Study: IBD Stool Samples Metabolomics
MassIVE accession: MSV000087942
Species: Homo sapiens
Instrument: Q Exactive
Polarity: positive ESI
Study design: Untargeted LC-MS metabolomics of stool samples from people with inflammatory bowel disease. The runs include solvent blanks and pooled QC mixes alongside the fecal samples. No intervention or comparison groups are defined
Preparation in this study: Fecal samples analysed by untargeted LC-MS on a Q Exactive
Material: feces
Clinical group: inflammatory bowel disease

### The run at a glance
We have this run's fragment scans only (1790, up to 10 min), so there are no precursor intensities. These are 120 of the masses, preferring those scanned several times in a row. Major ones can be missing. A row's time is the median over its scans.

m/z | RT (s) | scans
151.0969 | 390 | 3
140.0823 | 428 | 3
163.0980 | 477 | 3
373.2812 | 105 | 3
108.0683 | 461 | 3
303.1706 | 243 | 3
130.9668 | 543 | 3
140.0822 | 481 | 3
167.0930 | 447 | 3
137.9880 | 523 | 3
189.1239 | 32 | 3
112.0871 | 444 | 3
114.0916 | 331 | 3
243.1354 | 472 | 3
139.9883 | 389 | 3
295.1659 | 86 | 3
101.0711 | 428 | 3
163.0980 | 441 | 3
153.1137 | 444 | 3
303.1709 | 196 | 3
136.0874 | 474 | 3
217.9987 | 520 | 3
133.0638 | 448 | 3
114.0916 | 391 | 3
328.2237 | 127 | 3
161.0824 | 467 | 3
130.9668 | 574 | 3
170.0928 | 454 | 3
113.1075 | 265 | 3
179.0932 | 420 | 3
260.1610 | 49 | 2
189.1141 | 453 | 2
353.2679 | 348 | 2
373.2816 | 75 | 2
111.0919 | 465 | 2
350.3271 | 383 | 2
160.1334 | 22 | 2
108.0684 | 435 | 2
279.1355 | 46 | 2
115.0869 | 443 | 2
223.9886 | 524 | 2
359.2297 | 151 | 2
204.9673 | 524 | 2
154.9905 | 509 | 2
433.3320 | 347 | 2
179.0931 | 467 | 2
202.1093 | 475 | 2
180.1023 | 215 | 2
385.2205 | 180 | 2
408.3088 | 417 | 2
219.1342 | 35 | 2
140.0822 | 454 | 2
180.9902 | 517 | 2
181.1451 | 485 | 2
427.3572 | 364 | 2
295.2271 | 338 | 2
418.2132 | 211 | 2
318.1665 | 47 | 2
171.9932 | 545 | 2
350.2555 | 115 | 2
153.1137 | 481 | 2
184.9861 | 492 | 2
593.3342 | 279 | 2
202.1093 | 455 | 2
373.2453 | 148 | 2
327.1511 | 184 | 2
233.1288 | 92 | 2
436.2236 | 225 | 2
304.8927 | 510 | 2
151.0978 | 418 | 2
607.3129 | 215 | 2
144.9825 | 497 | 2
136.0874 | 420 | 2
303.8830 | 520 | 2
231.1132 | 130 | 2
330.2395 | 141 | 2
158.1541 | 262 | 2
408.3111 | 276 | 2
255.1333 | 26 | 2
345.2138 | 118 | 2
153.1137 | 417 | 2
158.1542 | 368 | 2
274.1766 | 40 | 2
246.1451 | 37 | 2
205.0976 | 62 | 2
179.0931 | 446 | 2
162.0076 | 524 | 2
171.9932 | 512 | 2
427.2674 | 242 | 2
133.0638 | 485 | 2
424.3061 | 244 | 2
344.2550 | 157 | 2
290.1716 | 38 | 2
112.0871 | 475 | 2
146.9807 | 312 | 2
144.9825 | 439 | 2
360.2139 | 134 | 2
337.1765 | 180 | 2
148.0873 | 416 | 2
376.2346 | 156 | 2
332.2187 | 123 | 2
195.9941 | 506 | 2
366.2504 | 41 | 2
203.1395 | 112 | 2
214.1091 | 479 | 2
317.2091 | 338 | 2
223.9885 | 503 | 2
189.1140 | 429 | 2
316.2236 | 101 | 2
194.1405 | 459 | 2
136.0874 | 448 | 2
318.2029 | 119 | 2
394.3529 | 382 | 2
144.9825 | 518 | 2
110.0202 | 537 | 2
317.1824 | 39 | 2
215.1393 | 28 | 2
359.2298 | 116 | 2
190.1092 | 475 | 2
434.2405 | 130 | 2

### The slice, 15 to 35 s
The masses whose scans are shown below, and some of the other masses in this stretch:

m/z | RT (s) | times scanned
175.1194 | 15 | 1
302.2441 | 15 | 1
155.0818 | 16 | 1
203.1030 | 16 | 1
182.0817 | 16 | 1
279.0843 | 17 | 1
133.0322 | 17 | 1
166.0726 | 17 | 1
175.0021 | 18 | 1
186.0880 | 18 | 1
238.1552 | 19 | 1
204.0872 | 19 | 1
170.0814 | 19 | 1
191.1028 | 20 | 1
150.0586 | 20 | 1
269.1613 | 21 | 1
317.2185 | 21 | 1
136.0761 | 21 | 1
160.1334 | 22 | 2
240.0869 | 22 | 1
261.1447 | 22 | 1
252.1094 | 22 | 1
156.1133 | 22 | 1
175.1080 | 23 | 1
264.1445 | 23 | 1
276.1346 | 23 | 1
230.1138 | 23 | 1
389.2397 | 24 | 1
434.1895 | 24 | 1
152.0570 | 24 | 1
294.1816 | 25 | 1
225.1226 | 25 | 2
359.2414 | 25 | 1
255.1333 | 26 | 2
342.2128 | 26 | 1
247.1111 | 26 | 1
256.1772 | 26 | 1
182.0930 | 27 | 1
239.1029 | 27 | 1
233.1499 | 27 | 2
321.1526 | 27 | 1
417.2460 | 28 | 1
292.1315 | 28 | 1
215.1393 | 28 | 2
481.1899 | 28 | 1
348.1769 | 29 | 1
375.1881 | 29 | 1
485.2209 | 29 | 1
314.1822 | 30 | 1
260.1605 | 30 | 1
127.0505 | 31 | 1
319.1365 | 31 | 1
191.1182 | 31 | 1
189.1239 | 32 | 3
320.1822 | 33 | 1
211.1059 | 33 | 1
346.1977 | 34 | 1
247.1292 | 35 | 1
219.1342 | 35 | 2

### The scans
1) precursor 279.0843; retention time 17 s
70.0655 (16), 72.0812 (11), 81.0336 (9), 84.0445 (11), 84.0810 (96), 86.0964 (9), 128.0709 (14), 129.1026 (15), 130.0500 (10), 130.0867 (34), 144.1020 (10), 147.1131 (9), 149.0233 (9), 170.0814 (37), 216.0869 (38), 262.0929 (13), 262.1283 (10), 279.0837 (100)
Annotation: Fragments with one fitting formula: 170.0814 C8H12NO3+, 130.0867 C6H12NO2+, 129.1026 C6H13N2O+, 84.0810 C5H10N+, 70.0655 C4H8N+. Commonly read as 84.0810 (lysine or pipecolate immonium), 70.0655 (proline immonium), though other structures fit. Formula: undetermined. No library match.

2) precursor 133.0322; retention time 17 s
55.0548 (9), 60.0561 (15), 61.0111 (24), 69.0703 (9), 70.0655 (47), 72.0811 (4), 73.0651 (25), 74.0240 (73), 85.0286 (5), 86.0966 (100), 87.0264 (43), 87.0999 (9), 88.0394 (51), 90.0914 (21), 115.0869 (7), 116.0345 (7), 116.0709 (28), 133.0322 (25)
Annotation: Precursor loses CH2O2 to 87.0264. Fragments with one fitting formula: 85.0286 C4H5O2+, 73.0651 C4H9O+, 69.0703 C5H9+, 55.0548 C4H7+. Formula: undetermined. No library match.

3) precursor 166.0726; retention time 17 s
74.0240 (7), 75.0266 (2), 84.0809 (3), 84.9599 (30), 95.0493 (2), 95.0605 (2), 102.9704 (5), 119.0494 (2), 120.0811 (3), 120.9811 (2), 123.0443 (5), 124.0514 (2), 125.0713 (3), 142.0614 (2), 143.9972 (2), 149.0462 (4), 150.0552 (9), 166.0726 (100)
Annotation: Precursor loses NH3 to 149.0462. Likely formula C6H7N5O ([M+H]+, ion C6H8N5O+).

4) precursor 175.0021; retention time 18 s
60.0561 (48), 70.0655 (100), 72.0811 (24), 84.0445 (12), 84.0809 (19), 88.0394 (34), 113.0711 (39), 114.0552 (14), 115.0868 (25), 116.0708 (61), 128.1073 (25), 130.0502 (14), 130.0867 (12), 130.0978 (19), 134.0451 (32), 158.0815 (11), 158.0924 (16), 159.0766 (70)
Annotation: Formula: undetermined. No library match.

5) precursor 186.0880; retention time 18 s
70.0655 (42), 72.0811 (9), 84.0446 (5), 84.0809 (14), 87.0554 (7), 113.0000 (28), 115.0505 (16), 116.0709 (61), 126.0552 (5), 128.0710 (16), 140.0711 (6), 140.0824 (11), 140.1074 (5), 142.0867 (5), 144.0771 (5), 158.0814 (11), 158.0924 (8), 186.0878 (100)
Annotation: Precursor loses CO to 158.0924, CH2O2 to 140.0824. Tentative composition C7H12N3O3+.

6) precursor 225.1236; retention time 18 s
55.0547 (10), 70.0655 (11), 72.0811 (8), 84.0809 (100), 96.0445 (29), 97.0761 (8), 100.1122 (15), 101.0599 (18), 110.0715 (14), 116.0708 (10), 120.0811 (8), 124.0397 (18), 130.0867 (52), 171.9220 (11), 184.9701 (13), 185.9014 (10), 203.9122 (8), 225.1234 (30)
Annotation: Likely formula C11H16N2O3 ([M+H]+, ion C11H17N2O3+).

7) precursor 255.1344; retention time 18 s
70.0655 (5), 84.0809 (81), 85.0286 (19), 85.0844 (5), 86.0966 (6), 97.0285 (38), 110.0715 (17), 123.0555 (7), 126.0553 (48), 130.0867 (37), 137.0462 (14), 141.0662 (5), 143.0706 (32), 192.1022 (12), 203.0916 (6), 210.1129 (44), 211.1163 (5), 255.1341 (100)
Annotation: Precursor loses CH3NO to 210.1129. Likely formula C12H18N2O4 ([M+H]+, ion C12H19N2O4+).
Chance of each structure for C12H18N2O4 [M+H]+: Pyridosine, Cc1cc(=O)c(O)cn1CCCCC(N)C(=O)O: 12% | Furosine, NC(CCCCNCC(=O)c1ccco1)C(=O)O: 7% | other: 81%

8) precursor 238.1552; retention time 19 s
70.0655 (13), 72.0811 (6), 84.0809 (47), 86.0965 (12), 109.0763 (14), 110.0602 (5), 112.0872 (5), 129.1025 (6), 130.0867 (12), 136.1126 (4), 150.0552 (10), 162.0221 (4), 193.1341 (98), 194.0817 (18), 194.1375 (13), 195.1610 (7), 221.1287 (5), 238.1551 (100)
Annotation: Precursor loses CH3NO to 193.1341. Tentative composition C12H20N3O2+.
Chance of each structure for C12H19N3O2 [M+H]+: 2-amino-6-(pyridin-2-ylmethylamino)hexanoic acid, NC(CCCCNCc1ccccn1)C(=O)O: 28% | 2-amino-6-(pyridin-3-ylmethylamino)hexanoic acid, NC(CCCCNCc1cccnc1)C(=O)O: 7% | other: 65%

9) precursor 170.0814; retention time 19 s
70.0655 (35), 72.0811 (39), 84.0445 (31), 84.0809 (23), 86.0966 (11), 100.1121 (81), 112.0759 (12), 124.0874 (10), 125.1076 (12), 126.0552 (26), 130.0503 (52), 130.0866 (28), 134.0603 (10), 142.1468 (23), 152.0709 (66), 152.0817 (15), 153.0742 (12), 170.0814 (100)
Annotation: Precursor loses H2O to 152.0709, 2 H2O to 134.0603, C3H2O3 to 84.0809. Composition C8H12NO3+; not identified further.

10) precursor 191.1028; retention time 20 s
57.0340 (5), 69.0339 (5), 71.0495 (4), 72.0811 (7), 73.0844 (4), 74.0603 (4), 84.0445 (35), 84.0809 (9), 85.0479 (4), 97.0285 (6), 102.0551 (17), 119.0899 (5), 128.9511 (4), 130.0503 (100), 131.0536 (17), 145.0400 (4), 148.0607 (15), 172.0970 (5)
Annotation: Likely formula C7H14N2O4 ([M+H]+, ion C7H15N2O4+).
Chance of each structure for C7H14N2O4 [M+H]+: alanyl-threonine, CC(N)C(=O)NC(C(=O)O)C(C)O: 30% | 2-(3-aminobutanoylamino)-3-hydroxypropanoic acid, CC(N)CC(=O)NC(CO)C(=O)O: 4% | other: 66%

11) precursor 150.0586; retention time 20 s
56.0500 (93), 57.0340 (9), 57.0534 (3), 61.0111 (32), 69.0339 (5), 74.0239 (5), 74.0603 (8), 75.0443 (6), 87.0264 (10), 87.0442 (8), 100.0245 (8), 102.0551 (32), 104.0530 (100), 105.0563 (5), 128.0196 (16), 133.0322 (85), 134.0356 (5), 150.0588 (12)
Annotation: Neutral losses: H3N (ammonia) to 133.0322, CH2O2 (formic acid (or H2O + CO)) to 104.0530, CH4S (methanethiol) to 102.0551. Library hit: Methionine; C5H11NO2S; [M+H]+; CSCCC(N)C(=O)O.

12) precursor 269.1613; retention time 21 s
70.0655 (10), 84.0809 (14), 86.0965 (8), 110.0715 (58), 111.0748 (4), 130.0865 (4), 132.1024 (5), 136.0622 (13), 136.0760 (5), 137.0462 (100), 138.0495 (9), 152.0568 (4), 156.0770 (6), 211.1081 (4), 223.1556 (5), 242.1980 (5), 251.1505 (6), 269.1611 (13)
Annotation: Assigned ions: 137.0462 C5H5N4O+, 110.0715 C5H8N3+, 84.0809 C5H10N+, 70.0655 C4H8N+. Likely formula C12H20N4O3 ([M+H]+, ion C12H21N4O3+).
Chance of each structure for C12H20N4O3 [M+H]+: Histidinyl-Isoleucine, CCC(C)C(NC(=O)C(N)Cc1c[nH]cn1)C(=O)O: 12% | Histidinyl-Leucine, CC(C)CC(NC(=O)C(N)Cc1c[nH]cn1)C(=O)O: 10% | other: 78%

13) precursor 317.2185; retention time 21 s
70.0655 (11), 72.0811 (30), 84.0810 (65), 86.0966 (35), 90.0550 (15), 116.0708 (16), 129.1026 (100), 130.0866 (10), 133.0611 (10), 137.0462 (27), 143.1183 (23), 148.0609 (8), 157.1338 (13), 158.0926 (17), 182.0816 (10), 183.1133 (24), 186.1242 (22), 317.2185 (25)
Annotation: Fragments: 183.1133 C9H15N2O2+, 137.0462 C5H5N4O+, 129.1026 C6H13N2O+, 86.0966 C5H12N+, 84.0810 C5H10N+, 72.0811 C4H10N+. Likely formula C14H28N4O4 ([M+H]+, ion C14H29N4O4+). Likely class: Polypeptides.

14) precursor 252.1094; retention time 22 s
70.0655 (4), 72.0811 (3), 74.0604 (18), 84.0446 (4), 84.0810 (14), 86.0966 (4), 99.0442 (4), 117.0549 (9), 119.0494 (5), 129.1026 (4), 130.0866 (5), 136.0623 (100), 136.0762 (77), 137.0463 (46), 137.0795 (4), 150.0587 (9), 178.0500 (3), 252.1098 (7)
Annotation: [M+H]+ of C10H13N5O3; best candidate, uncertain: Deoxyadenosine, Nc1ncnc2c1ncn2C1CC(O)C(CO)O1.
Chance of each structure for C10H13N5O3 [M+H]+: Deoxyadenosine, Nc1ncnc2c1ncn2C1CC(O)C(CO)O1: 63% | other: 37%

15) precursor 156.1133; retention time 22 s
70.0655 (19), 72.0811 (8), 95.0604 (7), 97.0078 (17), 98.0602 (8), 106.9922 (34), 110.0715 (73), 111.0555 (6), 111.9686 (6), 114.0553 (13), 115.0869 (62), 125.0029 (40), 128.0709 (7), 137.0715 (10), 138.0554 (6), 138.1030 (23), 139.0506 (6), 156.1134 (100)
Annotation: Assigned product ions: 138.1030 C7H12N3+, 115.0869 C5H11N2O+, 110.0715 C5H8N3+. Composition C7H14N3O+; not identified further.

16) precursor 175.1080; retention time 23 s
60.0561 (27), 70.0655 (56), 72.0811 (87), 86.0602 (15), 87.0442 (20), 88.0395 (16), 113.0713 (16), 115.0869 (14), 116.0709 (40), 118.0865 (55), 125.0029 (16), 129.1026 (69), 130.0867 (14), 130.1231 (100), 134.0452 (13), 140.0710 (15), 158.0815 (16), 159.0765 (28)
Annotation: Precursor loses NH3 to 158.0815, H2O + NH3 to 140.0710, CH3NO to 130.0867, CH2O2 to 129.1026. Peaks explained: 129.1026 C6H13N2O+, 72.0811 C4H10N+, 70.0655 C4H8N+. [M+H]+ of C7H14N2O3; probably Gly-Val, CC(C)C(NC(=O)CN)C(=O)O or a near isomer.

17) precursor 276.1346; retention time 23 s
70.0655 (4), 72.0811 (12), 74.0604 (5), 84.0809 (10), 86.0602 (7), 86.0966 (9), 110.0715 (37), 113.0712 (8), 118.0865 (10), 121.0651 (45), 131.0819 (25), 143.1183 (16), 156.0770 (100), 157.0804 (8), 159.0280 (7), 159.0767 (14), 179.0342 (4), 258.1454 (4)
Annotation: Tentative composition C14H18N3O3+. This spectrum alone may not be enough to confirm it.
Chance of each structure for C14H17N3O3 [M+H]+: Alanyl-tryptophan, CC(N)C(=O)NC(Cc1c[nH]c2ccccc12)C(=O)O: 32% | other: 68%

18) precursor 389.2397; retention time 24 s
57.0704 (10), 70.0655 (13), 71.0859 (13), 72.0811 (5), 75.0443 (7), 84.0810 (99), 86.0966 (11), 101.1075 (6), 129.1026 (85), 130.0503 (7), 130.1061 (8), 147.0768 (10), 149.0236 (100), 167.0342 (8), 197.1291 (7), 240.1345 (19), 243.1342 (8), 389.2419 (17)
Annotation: Assigned ions: 240.1345 C11H18N3O3+, 149.0236 C8H5O3+, 129.1026 C6H13N2O+, 84.0810 C5H10N+. Likely formula C17H32N4O6 ([M+H]+, ion C17H33N4O6+).
Chance of each structure for C17H32N4O6 [M+H]+: Lys-Glu-Ile, CCC(C)C(NC(=O)C(CCC(=O)O)NC(=O)C(N)CCCCN)C(=O)O: 8% | Lys-Glu-Leu, CC(C)CC(NC(=O)C(CCC(=O)O)NC(=O)C(N)CCCCN)C(=O)O: 8% | other: 84%

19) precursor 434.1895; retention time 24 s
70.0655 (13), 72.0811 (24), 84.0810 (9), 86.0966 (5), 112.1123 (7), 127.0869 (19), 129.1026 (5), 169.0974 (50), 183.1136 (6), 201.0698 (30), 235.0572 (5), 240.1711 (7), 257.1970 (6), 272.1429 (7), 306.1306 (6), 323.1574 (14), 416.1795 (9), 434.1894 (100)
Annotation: Precursor loses H2O to 416.1795. Fragment formulas: 169.0974 C8H13N2O2+, 127.0869 C6H11N2O+, 72.0811 C4H10N+. Likely formula C17H31N5O4S2 ([M+H]+, ion C17H32N5O4S2+). Likely class: Carboxylic acids and derivatives.

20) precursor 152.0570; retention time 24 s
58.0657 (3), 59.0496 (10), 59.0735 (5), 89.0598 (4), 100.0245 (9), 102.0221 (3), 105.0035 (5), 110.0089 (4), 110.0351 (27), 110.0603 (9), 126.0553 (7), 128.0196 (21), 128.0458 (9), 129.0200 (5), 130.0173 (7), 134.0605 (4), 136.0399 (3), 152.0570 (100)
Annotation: Tentative composition C5H6N5O+.

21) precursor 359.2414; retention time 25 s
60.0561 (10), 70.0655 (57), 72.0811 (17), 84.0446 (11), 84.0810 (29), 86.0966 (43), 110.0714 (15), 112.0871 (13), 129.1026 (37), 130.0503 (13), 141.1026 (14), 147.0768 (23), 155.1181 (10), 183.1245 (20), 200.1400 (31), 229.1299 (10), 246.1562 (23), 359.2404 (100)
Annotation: Likely formula C15H30N6O4 ([M+H]+, ion C15H31N6O4+). Likely class: Polypeptides.

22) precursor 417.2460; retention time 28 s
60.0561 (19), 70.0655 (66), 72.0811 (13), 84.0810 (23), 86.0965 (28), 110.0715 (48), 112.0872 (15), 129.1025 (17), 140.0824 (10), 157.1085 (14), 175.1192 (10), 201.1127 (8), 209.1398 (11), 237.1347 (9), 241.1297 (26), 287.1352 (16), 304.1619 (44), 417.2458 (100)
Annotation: Tentatively isoleucylglutamylarginine, CCC(C)C(N)C(=O)NC(CCC(=O)O)C(=O)NC(CCCN=C(N)N)C(=O)O or a related isomer (C17H32N6O6, [M+H]+).

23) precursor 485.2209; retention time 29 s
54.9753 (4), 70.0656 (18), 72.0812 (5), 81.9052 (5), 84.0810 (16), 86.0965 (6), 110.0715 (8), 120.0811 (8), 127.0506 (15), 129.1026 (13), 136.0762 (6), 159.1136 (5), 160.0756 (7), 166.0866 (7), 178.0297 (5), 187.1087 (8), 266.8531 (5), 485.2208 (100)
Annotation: Fragments with one fitting formula: 129.1026 C6H13N2O+, 127.0506 C5H7N2O2+, 120.0811 C8H10N+, 84.0810 C5H10N+, 70.0656 C4H8N+. Commonly read as 120.0811 (phenylalanine immonium), 84.0810 (lysine or pipecolate immonium), 70.0656 (proline immonium), though other structures fit. Formula: undetermined. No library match.

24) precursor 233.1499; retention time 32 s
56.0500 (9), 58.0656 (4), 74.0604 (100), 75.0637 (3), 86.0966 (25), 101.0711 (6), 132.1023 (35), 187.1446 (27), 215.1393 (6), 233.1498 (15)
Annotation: Precursor loses CH2O2 to 187.1446. Likely formula C10H20N2O4 ([M+H]+, ion C10H21N2O4+).

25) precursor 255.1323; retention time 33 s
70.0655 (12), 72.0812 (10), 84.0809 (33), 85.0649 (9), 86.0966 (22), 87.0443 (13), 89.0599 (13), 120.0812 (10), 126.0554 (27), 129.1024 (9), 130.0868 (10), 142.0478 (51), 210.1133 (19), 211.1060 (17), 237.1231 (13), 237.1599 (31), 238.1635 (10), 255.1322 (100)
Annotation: Precursor loses H2O to 237.1231. Tentative composition C10H20N2NaO4+.

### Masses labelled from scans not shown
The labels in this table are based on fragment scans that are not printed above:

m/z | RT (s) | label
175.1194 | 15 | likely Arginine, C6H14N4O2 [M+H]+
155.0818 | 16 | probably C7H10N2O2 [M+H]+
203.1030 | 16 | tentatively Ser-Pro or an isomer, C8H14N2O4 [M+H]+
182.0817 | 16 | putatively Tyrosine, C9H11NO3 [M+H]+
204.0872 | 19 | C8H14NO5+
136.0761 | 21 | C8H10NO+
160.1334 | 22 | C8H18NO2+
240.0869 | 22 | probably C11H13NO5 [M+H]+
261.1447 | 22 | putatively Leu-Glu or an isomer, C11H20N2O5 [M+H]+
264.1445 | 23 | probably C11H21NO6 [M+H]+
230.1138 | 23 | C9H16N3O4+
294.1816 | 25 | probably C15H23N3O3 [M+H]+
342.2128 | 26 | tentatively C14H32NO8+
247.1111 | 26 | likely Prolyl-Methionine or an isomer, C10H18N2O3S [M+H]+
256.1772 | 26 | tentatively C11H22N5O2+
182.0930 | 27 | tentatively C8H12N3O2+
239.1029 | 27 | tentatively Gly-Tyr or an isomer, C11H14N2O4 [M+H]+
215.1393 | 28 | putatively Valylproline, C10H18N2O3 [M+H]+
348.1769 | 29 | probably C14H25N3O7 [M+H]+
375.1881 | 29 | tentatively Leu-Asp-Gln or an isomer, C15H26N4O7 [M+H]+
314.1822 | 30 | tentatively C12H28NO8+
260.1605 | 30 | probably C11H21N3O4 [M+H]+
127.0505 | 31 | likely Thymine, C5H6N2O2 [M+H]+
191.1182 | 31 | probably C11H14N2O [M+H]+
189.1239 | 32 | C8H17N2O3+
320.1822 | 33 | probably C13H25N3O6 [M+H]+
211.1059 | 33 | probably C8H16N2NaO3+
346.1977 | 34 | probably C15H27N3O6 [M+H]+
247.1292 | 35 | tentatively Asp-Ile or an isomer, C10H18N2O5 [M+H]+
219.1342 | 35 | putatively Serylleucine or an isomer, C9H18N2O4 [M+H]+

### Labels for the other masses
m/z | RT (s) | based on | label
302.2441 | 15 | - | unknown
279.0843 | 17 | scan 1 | unknown
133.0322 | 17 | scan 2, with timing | probably [M+H-NH3]+ of the molecule that gives 150.0586 (putatively Methionine)
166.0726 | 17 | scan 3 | probably C6H7N5O [M+H]+
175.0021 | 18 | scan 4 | unknown
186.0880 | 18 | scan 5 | tentatively C7H12N3O3+
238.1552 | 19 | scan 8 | tentatively C12H20N3O2+
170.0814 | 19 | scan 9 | C8H12NO3+
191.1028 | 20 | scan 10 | probably C7H14N2O4 [M+H]+
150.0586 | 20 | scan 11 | putatively Methionine, C5H11NO2S [M+H]+
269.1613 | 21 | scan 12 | probably C12H20N4O3 [M+H]+
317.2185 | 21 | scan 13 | probably C14H28N4O4 [M+H]+
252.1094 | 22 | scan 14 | tentatively Deoxyadenosine, C10H13N5O3 [M+H]+
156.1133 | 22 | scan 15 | C7H14N3O+
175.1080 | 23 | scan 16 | likely Gly-Val or an isomer, C7H14N2O3 [M+H]+
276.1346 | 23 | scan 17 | tentatively C14H18N3O3+
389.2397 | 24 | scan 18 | probably C17H32N4O6 [M+H]+
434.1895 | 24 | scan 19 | probably C17H31N5O4S2 [M+H]+
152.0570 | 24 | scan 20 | tentatively C5H6N5O+
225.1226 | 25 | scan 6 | probably C11H16N2O3 [M+H]+
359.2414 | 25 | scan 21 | probably C15H30N6O4 [M+H]+
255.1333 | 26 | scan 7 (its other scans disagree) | probably C12H18N2O4 [M+H]+
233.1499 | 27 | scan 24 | probably C10H20N2O4 [M+H]+
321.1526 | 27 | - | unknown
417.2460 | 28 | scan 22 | tentatively isoleucylglutamylarginine or an isomer, C17H32N6O6 [M+H]+
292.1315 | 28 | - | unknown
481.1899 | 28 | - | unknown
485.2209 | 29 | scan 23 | unknown
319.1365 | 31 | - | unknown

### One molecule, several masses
- At 20 s, 2 masses probably come from one molecule, putatively Methionine (C5H11NO2S): 150.0586 [M+H]+ and 133.0322 [M+H-NH3]+.